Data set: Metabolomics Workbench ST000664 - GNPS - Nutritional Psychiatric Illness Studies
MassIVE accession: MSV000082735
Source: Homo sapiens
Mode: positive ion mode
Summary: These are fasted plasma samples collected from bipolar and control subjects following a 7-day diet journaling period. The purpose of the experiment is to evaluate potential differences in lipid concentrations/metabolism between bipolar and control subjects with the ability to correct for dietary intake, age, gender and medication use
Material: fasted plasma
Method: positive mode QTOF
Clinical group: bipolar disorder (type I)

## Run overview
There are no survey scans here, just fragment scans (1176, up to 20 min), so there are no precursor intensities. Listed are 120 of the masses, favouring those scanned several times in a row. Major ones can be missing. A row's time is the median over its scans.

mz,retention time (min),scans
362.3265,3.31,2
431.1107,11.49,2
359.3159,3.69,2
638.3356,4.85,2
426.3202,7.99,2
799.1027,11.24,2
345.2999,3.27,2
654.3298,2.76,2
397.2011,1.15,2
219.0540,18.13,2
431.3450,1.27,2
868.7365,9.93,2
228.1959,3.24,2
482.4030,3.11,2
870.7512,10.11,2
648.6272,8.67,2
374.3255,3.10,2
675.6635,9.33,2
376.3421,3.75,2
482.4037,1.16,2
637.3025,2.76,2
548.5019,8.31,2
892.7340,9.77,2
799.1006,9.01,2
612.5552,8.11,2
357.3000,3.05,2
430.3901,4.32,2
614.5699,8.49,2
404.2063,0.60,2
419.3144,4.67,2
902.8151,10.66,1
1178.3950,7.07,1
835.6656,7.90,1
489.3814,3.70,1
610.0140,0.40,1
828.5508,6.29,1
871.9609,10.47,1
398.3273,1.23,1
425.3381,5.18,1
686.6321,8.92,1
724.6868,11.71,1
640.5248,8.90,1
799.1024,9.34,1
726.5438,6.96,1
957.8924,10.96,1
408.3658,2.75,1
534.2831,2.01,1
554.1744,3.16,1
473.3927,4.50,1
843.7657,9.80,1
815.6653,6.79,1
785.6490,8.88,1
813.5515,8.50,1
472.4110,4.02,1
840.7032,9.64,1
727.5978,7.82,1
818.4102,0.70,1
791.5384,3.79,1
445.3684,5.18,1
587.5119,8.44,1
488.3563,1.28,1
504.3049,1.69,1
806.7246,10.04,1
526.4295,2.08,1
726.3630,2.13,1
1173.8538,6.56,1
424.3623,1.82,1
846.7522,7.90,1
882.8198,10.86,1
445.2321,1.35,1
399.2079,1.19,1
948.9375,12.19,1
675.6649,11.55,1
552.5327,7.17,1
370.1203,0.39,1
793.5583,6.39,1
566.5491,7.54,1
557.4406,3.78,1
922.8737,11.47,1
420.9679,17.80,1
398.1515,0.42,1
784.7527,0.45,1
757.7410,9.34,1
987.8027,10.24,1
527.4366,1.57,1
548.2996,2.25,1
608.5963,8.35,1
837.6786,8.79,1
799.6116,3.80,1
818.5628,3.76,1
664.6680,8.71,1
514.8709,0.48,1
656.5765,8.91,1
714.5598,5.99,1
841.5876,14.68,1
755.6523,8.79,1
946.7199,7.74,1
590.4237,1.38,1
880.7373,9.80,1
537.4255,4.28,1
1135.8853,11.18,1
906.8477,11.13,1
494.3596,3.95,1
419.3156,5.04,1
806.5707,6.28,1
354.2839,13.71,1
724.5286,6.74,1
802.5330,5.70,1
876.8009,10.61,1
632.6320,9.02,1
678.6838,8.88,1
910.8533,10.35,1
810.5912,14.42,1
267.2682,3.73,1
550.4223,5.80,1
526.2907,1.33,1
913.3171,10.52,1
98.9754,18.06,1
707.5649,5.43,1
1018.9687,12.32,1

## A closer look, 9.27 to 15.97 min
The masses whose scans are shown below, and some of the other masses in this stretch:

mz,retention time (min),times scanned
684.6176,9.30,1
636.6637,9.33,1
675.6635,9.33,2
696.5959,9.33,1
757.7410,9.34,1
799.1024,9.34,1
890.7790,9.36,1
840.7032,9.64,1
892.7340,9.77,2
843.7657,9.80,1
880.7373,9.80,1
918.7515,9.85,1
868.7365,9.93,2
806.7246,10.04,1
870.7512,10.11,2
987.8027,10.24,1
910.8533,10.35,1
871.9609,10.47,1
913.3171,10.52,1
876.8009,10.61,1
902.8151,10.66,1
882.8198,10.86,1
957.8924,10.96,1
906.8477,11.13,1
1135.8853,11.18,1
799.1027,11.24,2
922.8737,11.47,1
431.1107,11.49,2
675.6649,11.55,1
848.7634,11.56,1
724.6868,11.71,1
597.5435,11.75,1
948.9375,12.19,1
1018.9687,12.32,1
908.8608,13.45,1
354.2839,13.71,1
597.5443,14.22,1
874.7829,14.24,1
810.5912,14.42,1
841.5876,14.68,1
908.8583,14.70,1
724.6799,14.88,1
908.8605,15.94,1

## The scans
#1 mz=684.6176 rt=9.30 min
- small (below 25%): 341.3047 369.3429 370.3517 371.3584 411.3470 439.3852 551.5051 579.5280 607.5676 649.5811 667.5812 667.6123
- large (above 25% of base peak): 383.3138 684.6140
Ion formula probably C41H82NO6+.
Assigned peaks:
341.3047 = C21H41O3+
383.3138 = C23H43O4+
411.3470 = C25H47O4+
551.5051 = C35H67O4+
607.5676 = C39H75O4+ loss of C2H7NO2
649.5811 = C41H77O5+ loss of H2O + NH3
684.6140 = precursor

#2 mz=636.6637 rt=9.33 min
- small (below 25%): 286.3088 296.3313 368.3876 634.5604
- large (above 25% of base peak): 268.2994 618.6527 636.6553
[M+H]+ of C42H85NO2; a weak lead is N-[(2S,3R)-3-hydroxyoctadecan-2-yl]tetracosanamide, CCCCCCCCCCCCCCCCCCCCCCCC(=O)NC(C)C(O)CCCCCCCCCCCCCCC or something close to it. Estimated probability 0.53.
Assigned peaks:
268.2994 = C18H38N+
286.3088 = C18H40NO+
296.3313 = C20H42N+
368.3876 = C24H50NO+
618.6527 = C42H84NO+ loss of H2O

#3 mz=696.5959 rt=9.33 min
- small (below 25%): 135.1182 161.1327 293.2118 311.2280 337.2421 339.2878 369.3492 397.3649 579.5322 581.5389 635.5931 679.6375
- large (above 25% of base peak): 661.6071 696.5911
Ion formula probably C45H78NO4+. This scan alone may not settle the call.

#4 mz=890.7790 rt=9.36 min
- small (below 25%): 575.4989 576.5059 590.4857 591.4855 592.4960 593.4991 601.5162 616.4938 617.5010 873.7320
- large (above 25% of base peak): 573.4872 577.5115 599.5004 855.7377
The ion is C55H104NO7+.

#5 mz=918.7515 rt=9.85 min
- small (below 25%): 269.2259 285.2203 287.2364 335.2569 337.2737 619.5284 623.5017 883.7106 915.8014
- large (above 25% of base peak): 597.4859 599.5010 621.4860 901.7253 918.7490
Level 3: TG 56:9 | C59H96O6 | [M+NH4]+.
Assigned peaks:
269.2259 = C20H29+
285.2203 = C20H29O+
287.2364 = C20H31O+
335.2569 = C21H35O3+
337.2737 = C21H37O3+
597.4859 = C39H65O4+
599.5010 = C39H67O4+
619.5284 = C39H71O5+
621.4860 = C41H65O4+
623.5017 = C41H67O4+
901.7253 = C59H97O6+ loss of NH3
918.7490 = precursor

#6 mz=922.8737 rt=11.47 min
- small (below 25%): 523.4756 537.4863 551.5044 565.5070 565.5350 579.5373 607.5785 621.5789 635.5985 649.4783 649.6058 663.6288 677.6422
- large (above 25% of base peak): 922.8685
Level 4: C58H116NO6+.
Assigned peaks:
523.4756 = C33H63O4+
537.4863 = C34H65O4+
551.5044 = C35H67O4+
579.5373 = C37H71O4+
621.5789 = C40H77O4+
635.5985 = C41H79O4+
663.6288 = C43H83O4+
677.6422 = C44H85O4+

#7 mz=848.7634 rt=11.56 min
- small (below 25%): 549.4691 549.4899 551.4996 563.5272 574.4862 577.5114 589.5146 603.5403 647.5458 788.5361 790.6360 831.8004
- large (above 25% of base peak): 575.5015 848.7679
The ion is C53H102NO6+. Estimated probability 0.99. Likely class: Glycerolipids.
Assigned peaks:
549.4899 = C35H65O4+
575.5015 = C37H67O4+
647.5458 = C40H73NO5+•
848.7679 = precursor

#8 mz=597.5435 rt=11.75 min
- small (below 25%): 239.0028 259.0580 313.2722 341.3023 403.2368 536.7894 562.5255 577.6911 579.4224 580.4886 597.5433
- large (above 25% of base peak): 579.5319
Candidate ion formulas, none certain: C37H73O5+ 0.92. If right, neutral C37H72O5, [M+H]+. Assuming C37H73O5+: fragments: 579.5319 C37H71O4+, 313.2722 C19H37O3+. Precursor loses H2O to 579.5319.

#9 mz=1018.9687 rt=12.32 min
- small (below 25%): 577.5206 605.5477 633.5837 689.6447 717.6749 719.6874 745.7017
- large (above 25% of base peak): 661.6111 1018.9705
Lipid: TG 62:1 (C65H124O6, [M+NH4]+).
Assigned peaks:
577.5206 = C37H69O4+
605.5477 = C39H73O4+
633.5837 = C41H77O4+
661.6111 = C43H81O4+
689.6447 = C45H85O4+
717.6749 = C47H89O4+
719.6874 = C47H91O4+
1018.9705 = precursor

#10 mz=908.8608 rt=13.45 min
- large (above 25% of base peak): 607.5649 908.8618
Ion formula probably C57H114NO6+.
Assigned peaks:
607.5649 = C39H75O4+
908.8618 = precursor

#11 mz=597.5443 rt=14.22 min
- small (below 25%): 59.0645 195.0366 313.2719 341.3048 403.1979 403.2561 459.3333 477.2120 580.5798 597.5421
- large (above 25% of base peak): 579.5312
Candidate ion formulas, none certain: C37H73O5+ 0.96. If right, neutral C37H72O5, [M+H]+. Assuming C37H73O5+: fragments: 579.5312 C37H71O4+, 341.3048 C21H41O3+, 313.2719 C19H37O3+.

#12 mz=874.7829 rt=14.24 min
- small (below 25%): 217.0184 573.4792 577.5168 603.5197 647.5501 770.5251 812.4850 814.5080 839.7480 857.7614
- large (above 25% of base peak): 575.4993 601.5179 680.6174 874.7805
The ion is C55H104NO6+. Estimated probability 0.97. Likely class: Glycerolipids.
Assigned peaks:
577.5168 = C37H69O4+
601.5179 = C39H69O4+
680.6174 = C42H82NO5+
839.7480 = C55H99O5+ loss of H2O + NH3
857.7614 = C55H101O6+ loss of NH3
874.7805 = precursor

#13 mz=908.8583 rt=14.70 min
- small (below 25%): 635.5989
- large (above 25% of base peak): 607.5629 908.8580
Ion formula probably C57H114NO6+.
Assigned peaks:
607.5629 = C39H75O4+
908.8580 = precursor

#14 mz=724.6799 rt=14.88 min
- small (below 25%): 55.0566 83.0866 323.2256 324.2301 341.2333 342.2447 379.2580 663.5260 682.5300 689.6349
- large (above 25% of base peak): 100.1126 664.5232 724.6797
Small ions: 100.1126 C6H14N+, 83.0866 C6H11+.

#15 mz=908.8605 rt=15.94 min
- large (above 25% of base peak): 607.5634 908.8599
Ion formula probably C57H114NO6+.
Assigned peaks:
607.5634 = C39H75O4+
908.8599 = precursor

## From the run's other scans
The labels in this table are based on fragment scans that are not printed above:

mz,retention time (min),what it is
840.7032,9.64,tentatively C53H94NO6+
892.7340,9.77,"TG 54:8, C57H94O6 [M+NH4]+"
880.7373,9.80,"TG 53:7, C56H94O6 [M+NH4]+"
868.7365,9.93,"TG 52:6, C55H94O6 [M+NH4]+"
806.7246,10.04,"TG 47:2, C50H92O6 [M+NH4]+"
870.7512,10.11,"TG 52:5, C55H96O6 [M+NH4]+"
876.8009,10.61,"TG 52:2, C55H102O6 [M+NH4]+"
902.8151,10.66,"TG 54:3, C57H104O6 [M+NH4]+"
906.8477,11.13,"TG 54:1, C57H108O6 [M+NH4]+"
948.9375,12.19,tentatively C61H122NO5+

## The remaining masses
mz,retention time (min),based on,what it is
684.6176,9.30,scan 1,tentatively C41H82NO6+
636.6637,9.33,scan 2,"tentatively N-[(2S,3R)-3-hydroxyoctadecan-2-yl]tetracosanamide or an isomer, C42H85NO2 [M+H]+"
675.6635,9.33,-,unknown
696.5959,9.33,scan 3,tentatively C45H78NO4+
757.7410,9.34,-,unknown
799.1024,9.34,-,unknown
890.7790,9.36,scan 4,probably C55H104NO7+
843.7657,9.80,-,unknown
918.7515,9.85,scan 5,"TG 56:9, C59H96O6 [M+NH4]+"
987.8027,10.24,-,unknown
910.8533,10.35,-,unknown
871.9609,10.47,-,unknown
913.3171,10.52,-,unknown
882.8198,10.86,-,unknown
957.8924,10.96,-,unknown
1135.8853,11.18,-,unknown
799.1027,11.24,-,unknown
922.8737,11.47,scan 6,C58H116NO6+
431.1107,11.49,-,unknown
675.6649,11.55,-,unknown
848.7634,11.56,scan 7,C53H102NO6+
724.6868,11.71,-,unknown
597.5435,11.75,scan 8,unknown
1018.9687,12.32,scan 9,"TG 62:1, C65H124O6 [M+NH4]+"
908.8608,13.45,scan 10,tentatively C57H114NO6+
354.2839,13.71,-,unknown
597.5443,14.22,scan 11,unknown
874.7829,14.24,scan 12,C55H104NO6+
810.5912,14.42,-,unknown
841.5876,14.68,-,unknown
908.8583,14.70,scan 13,tentatively C57H114NO6+
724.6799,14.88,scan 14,unknown
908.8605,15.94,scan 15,tentatively C57H114NO6+